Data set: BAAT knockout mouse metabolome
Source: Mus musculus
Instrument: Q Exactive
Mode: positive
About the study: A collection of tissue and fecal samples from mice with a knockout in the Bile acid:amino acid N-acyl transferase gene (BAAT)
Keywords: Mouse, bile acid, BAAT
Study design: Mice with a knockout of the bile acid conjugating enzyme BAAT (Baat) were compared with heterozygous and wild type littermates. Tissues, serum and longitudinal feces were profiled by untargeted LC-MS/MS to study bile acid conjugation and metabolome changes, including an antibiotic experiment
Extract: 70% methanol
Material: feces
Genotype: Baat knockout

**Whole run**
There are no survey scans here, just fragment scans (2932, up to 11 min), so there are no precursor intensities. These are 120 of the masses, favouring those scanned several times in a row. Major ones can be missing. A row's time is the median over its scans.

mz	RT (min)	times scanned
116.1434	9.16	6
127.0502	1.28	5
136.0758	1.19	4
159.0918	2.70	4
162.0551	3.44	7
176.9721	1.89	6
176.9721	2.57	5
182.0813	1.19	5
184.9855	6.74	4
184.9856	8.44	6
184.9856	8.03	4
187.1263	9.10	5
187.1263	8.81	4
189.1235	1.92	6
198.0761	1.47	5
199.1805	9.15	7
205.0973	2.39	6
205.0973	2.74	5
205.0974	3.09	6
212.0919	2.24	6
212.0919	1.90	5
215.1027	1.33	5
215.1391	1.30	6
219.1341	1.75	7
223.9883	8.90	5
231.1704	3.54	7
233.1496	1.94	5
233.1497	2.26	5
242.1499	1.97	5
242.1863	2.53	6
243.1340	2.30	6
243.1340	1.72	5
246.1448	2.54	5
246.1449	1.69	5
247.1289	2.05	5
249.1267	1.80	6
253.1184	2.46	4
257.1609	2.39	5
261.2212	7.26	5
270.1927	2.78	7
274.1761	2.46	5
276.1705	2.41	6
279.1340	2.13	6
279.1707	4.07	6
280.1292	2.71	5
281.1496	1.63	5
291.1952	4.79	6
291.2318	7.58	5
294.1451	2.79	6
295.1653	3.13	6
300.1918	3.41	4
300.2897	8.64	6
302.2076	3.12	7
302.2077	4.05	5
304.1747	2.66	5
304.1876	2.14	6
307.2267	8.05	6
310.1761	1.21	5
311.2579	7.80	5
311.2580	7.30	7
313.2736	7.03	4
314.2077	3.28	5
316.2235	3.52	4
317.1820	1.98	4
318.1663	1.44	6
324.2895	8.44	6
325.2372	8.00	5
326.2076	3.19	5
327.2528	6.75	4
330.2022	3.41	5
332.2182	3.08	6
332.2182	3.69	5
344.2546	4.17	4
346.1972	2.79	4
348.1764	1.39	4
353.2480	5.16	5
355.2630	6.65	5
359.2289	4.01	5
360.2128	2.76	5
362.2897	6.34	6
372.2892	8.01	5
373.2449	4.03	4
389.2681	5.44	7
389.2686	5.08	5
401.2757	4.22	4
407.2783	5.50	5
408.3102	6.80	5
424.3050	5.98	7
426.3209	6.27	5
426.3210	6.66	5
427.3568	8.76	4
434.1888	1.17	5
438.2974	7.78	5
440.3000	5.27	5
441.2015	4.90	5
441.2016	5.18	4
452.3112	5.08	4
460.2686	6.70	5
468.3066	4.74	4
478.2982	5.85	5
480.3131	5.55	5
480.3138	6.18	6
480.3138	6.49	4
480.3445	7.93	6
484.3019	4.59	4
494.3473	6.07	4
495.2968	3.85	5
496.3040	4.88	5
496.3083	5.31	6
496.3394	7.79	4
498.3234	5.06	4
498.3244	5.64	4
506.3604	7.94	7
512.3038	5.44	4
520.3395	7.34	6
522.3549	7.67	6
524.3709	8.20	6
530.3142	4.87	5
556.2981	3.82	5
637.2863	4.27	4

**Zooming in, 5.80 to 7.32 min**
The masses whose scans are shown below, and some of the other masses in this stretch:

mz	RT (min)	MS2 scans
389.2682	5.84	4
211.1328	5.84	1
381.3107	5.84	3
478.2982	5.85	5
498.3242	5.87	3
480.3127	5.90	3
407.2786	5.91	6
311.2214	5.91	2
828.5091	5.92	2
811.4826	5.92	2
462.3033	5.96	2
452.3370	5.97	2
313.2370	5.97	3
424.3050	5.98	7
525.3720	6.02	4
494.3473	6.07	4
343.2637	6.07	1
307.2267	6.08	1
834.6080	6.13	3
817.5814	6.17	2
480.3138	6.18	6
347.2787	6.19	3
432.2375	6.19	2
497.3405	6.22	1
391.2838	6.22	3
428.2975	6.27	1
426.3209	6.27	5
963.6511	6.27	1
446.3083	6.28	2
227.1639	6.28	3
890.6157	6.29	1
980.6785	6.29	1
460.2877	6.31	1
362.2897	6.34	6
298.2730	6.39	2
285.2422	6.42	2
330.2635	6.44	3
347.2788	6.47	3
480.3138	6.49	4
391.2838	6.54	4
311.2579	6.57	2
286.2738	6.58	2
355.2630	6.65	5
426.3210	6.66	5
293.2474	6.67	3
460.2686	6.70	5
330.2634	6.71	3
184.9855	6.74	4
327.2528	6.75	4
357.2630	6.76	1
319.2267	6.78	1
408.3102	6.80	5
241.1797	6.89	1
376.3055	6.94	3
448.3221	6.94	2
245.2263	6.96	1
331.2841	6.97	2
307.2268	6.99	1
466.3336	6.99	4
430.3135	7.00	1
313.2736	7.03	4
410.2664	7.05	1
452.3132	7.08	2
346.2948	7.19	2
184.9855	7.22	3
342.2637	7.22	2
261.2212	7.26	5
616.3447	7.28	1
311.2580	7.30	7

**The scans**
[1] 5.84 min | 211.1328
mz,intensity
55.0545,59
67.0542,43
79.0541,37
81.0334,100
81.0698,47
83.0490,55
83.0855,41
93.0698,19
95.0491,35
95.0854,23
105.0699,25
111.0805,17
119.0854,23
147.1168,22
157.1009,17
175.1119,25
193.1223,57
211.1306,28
Ion formula C12H19O3+; adduct and structure open.

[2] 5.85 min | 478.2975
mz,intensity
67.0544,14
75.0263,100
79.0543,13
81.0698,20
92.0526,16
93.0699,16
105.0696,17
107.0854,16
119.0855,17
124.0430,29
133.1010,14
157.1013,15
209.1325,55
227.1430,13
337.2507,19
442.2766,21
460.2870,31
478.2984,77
Fragments: 209.1325 C16H17+, 75.0263 C3H7S+. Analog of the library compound (CSCCNC1CCC2(C)C(C1)CC(O)C1C2CC(O)C2(C)C(C(C)CCC(=O)O)CCC12); mass difference -4.0313, -H4. Likely C27H43NO4S, observed as [M+H]+. The formula is firmer than the structure.

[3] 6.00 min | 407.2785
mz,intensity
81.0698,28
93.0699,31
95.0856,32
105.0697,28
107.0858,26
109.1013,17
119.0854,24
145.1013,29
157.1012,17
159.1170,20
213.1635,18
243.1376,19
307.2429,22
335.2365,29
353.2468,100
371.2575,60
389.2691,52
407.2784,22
Fragment formulas: 389.2691 C24H37O4+, 371.2575 C24H35O3+, 353.2468 C24H33O2+. C24H39O5+; most likely C24H38O5 as [M+H]+. No structure assigned.
Chance of each structure for C24H38O5 [M+H]+: 0.05 CC(CCC(=O)O)C1CCC2C3C(=O)C(O)C4CC(O)CCC4(C)C3CCC12C; 0.04 3alpha,12beta-Dihydroxy-11-oxo-5beta-cholan-24-oic Acid, CC(CCC(=O)O)C1CCC2C3CCC4CC(O)CCC4(C)C3C(=O)C(O)C12C; 0.03 CC(CCC(=O)O)C1CCC2C3C(=O)CC4CC(O)CCC4(C)C3C(O)CC12C; 0.03 CC12CCC(O)CC1C(=O)CC1C2CCC2(C)C(C(CO)CCC(=O)O)CCC12 (in silico); 0.85 none of these

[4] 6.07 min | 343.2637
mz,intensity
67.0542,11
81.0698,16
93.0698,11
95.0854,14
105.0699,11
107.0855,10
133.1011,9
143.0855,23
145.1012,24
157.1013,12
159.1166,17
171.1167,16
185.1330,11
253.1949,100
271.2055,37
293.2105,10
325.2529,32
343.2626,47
Peaks explained: 271.2055 C19H27O+, 253.1949 C19H25+. Ion formula C23H35O2+; adduct and structure open. Class: Steroids and steroid derivatives.

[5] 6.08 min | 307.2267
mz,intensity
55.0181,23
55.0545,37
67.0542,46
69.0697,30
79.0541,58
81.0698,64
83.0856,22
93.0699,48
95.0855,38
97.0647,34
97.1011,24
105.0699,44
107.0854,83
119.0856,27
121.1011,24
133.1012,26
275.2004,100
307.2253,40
Assigned product ions: 275.2004 C18H27O2+, 107.0854 C8H11+, 93.0699 C7H9+, 81.0698 C6H9+, 79.0541 C6H7+, 67.0542 C5H7+. Tentatively the lipid FA 18:4;O methyl ester (C19H30O3, [M+H]+).

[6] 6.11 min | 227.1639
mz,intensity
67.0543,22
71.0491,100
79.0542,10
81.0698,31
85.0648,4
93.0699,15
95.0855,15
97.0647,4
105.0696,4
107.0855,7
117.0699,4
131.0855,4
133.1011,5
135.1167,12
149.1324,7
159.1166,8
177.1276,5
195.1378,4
Fragments: 95.0855 C7H11+, 81.0698 C6H9+, 71.0491 C4H7O+, 67.0543 C5H7+. Ion formula C13H23O3+; adduct and structure open. Class: Fatty Acyls.

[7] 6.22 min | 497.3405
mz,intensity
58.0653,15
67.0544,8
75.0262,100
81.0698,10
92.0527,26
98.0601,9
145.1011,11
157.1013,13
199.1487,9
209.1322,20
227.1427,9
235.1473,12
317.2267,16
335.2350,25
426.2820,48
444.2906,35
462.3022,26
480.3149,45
Assigned product ions: 480.3149 C27H46NO4S+, 462.3022 C27H44NO3S+, 426.2820 C27H40NOS+, 335.2350 C16H35N2O3S+, 92.0527 C3H10NS+, 75.0262 C3H7S+. Ion formula C27H49N2O4S+; adduct and structure open. Class: Steroids and steroid derivatives.

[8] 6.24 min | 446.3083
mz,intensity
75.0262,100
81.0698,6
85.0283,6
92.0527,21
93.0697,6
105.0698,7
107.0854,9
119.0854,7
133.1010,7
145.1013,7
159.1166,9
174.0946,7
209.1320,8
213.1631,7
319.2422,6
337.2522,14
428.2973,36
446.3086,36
Fragments: 428.2973 C27H42NOS+, 337.2522 C24H33O+, 92.0527 C3H10NS+, 75.0262 C3H7S+. Best ion formula, uncertain: C27H44NO2S+.

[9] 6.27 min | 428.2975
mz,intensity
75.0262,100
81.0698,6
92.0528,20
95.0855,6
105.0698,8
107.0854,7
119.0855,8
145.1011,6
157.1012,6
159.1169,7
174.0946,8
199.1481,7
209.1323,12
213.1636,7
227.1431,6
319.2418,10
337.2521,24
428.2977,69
Fragment formulas: 337.2521 C24H33O+, 92.0528 C3H10NS+, 75.0262 C3H7S+. Best ion formula, uncertain: C27H42NOS+.

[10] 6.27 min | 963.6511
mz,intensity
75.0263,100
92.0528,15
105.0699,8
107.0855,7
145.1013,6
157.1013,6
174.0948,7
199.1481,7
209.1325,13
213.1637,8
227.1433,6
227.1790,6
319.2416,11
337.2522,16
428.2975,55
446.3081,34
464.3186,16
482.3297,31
Peaks explained: 482.3297 C27H48NO4S+, 446.3081 C27H44NO2S+, 428.2975 C27H42NOS+, 75.0263 C3H7S+. Ion formula C54H95N2O8S2+; adduct and structure open.

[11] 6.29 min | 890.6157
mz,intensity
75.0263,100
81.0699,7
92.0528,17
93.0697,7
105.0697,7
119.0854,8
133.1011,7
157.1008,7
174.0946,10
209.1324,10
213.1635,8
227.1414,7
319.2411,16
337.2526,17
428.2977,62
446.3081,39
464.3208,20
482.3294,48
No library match. Formula: undetermined. Low-mass fragments fit 133.1011 C10H13+, 119.0854 C9H11+, 105.0697 C8H9+, 93.0697 C7H9+, 81.0699 C6H9+.

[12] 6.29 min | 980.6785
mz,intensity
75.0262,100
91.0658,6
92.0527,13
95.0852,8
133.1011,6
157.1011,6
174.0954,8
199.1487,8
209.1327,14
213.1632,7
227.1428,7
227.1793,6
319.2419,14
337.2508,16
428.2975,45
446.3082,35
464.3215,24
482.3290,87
C54H98N3O8S2+; most likely C27H47NO4S as [2M+NH4]+. No structure assigned. Another ion of the same compound would help confirm this.

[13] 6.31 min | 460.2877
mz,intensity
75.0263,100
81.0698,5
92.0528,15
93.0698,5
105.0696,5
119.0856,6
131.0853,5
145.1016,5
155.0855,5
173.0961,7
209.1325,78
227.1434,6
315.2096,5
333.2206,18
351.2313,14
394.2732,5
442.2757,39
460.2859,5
Ion formula C27H42NO3S+; adduct and structure open. Another ion of the same compound would help confirm this.

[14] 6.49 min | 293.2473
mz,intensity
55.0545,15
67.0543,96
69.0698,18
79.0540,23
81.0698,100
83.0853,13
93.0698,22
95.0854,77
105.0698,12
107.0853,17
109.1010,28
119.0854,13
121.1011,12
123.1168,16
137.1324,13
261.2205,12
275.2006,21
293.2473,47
Peaks explained: 109.1010 C8H13+, 95.0854 C7H11+, 93.0698 C7H9+, 81.0698 C6H9+, 79.0540 C6H7+, 67.0543 C5H7+. Ion formula C19H33O2+; adduct and structure open. Class: Fatty Acyls.

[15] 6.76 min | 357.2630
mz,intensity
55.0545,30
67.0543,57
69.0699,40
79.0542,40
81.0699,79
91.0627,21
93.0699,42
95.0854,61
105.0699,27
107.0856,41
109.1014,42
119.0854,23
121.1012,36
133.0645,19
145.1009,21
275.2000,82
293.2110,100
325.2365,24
Peaks explained: 293.2110 C18H29O3+, 275.2000 C18H27O2+, 81.0699 C6H9+. C20H37O5+; most likely C20H36O5 as [M+H]+. No structure assigned.

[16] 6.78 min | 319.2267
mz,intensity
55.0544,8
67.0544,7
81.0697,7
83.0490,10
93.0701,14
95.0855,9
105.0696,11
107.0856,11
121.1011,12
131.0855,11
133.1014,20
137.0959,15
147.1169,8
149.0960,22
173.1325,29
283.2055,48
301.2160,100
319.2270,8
Fragment formulas: 301.2160 C20H29O2+, 283.2055 C20H27O+. Ion formula C20H31O3+; adduct and structure open.

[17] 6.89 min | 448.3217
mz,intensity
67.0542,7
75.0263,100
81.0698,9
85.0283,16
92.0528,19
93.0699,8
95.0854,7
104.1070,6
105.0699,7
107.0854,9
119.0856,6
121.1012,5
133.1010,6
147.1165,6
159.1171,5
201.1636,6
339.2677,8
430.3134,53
Fragments: 430.3134 C27H44NOS+, 107.0854 C8H11+, 92.0528 C3H10NS+, 85.0283 C4H5O2+, 81.0698 C6H9+, 75.0263 C3H7S+. Best ion formula, uncertain: C27H46NO2S+.

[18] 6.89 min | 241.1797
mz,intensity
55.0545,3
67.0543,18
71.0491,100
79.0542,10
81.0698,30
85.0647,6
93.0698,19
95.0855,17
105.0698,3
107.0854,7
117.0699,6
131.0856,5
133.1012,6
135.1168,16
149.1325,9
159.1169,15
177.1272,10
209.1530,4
Fragment formulas: 93.0698 C7H9+, 81.0698 C6H9+, 71.0491 C4H7O+, 67.0543 C5H7+. Ion formula C14H25O3+; adduct and structure open.

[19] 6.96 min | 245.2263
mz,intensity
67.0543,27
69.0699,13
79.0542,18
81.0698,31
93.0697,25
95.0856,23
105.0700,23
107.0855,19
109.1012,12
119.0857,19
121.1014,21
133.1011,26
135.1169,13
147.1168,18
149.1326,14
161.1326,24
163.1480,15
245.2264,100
Assigned product ions: 81.0698 C6H9+, 67.0543 C5H7+. Ion formula C18H29+; adduct and structure open.

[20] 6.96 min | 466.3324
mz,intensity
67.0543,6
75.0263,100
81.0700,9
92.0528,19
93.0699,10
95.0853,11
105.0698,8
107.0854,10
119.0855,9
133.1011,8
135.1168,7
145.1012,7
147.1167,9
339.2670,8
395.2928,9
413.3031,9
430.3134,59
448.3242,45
Fragment formulas: 448.3242 C27H46NO2S+, 430.3134 C27H44NOS+, 107.0854 C8H11+, 95.0853 C7H11+, 92.0528 C3H10NS+, 75.0263 C3H7S+. Best ion formula, uncertain: C27H48NO3S+. Class: Steroids and steroid derivatives.

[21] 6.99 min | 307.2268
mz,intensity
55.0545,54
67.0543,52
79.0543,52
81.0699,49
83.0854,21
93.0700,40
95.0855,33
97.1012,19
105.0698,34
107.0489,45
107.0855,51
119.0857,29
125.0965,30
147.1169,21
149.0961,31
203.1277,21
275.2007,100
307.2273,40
Fragments: 275.2007 C18H27O2+, 79.0543 C6H7+, 67.0543 C5H7+, 55.0545 C4H7+. Tentatively the lipid FA 18:4;O methyl ester (C19H30O3, [M+H]+).

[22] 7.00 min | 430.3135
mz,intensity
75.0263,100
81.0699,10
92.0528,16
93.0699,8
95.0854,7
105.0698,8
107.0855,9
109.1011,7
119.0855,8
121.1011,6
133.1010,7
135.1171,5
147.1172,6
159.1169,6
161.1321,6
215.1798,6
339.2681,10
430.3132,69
Assigned ions: 92.0528 C3H10NS+, 81.0699 C6H9+, 75.0263 C3H7S+. Best ion formula, uncertain: C27H44NOS+.

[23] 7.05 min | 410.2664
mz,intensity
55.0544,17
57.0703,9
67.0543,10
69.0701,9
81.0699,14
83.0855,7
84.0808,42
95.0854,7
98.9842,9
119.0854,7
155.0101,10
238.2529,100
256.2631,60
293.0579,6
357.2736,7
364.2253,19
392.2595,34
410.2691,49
Assigned product ions: 256.2631 C16H34NO+, 238.2529 C16H32N+, 155.0101 C3H8O5P+, 84.0808 C5H10N+, 81.0699 C6H9+, 55.0544 C4H7+. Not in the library, but it fragments like LPE O-16:1 offset by -28.0313 = -C2H4. So [M+H]+ of C19H40NO6P. The formula is firmer than the structure.

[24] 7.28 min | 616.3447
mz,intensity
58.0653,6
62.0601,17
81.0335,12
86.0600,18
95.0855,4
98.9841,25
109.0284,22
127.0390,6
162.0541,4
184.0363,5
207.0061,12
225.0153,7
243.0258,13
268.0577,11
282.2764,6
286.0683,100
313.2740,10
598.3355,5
Fragments: 286.0683 C8H17NO8P+, 243.0258 C6H12O8P+, 109.0284 C6H5O2+, 98.9841 H4O4P+, 86.0600 C4H8NO+, 62.0601 C2H8NO+. C27H55NO12P+; most likely C27H54NO12P as [M+H]+. No structure assigned.
Chance of each structure for C27H54NO12P [M+H]+: 0.17 CCCCCCCCCCCCCCCC(=O)OCC(O)COC1OC(COP(=O)(O)OCCN)C(O)C(O)C1O (in silico); 0.83 none of these

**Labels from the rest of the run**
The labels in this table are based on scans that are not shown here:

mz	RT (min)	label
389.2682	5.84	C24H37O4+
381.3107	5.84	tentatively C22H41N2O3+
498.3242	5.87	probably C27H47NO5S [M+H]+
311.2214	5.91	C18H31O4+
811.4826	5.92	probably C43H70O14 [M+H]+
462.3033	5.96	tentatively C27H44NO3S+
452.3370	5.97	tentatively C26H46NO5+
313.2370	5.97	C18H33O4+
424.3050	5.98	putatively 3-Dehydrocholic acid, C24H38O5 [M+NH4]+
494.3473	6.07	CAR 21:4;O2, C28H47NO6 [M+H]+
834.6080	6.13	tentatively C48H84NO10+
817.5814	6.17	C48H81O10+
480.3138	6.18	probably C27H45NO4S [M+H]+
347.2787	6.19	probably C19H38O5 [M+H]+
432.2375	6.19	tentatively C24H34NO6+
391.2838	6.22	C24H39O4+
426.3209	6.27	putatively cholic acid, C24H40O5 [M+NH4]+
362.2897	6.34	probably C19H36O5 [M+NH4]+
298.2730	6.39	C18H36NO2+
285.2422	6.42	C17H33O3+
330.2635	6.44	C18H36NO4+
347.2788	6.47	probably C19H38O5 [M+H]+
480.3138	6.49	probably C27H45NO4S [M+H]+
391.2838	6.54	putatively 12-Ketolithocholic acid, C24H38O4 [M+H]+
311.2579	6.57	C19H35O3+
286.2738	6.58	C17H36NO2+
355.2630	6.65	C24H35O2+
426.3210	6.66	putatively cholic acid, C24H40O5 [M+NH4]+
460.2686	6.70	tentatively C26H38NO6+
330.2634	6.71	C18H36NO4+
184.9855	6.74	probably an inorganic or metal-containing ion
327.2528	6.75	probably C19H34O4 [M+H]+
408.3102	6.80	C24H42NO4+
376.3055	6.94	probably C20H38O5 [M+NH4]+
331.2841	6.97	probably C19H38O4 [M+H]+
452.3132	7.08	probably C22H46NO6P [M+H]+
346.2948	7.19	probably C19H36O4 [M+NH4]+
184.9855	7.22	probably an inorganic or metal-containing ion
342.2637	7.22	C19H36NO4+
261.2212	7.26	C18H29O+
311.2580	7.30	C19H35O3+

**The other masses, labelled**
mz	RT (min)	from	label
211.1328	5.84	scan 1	C12H19O3+
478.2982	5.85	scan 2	probably C27H43NO4S [M+H]+
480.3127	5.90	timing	probably [M+H-H2O]+ of the molecule that gives 498.3242 (C27H47NO5S)
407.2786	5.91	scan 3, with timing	probably [M+H]+ of the molecule that gives 424.3050 (putatively 3-Dehydrocholic acid)
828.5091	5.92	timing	probably [M+NH4]+ of the molecule that gives 811.4826 (C43H70O14)
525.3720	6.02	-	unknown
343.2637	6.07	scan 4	C23H35O2+
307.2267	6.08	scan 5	tentatively FA 18:4;O methyl ester, C19H30O3 [M+H]+
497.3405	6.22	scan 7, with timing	probably [M+NH4]+ of the molecule that gives 480.3138 (C27H45NO4S)
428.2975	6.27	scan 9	tentatively C27H42NOS+
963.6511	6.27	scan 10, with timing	probably [2M+H]+ of the molecule that gives 980.6785 (C27H47NO4S)
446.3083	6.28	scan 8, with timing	probably [M+H-2H2O]+ of the molecule that gives 980.6785 (C27H47NO4S)
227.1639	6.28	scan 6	C13H23O3+
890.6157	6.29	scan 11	unknown
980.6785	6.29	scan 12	probably C27H47NO4S [2M+NH4]+
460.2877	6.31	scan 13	probably C27H42NO3S+
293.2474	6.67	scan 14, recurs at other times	C19H33O2+ (perhaps background, or a peak's tail)
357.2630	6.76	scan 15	probably C20H36O5 [M+H]+
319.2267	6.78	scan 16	C20H31O3+
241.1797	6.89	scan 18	C14H25O3+
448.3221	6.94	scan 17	tentatively C27H46NO2S+
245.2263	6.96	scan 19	C18H29+
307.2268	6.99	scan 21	tentatively FA 18:4;O methyl ester, C19H30O3 [M+H]+
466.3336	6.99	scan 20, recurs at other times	tentatively C27H48NO3S+ (perhaps background, or a peak's tail)
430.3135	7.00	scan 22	tentatively C27H44NOS+
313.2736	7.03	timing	probably [M+H-H2O]+ of the molecule that gives 331.2841 (C19H38O4)
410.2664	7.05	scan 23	probably C19H40NO6P [M+H]+
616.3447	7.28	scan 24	probably C27H54NO12P [M+H]+

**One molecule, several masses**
- At 5.87 min, 2 masses probably come from one molecule, C27H47NO5S: 498.3242 [M+H]+ and 480.3127 [M+H-H2O]+.
- At 5.92 min, 2 masses probably come from one molecule, C43H70O14: 811.4826 [M+H]+ and 828.5091 [M+NH4]+.
- At 5.98 min, 2 masses probably come from one molecule, putatively 3-Dehydrocholic acid (C24H38O5): 424.3050 [M+NH4]+ and 407.2786 [M+H]+.
- At 6.18 min, 2 masses probably come from one molecule, C27H45NO4S: 480.3138 [M+H]+ and 497.3405 [M+NH4]+.
- At 6.29 min, 3 masses probably come from one molecule, C27H47NO4S: 980.6785 [2M+NH4]+, 446.3083 [M+H-2H2O]+ and 963.6511 [2M+H]+.
- At 6.97 min, 2 masses probably come from one molecule, C19H38O4: 331.2841 [M+H]+ and 313.2736 [M+H-H2O]+.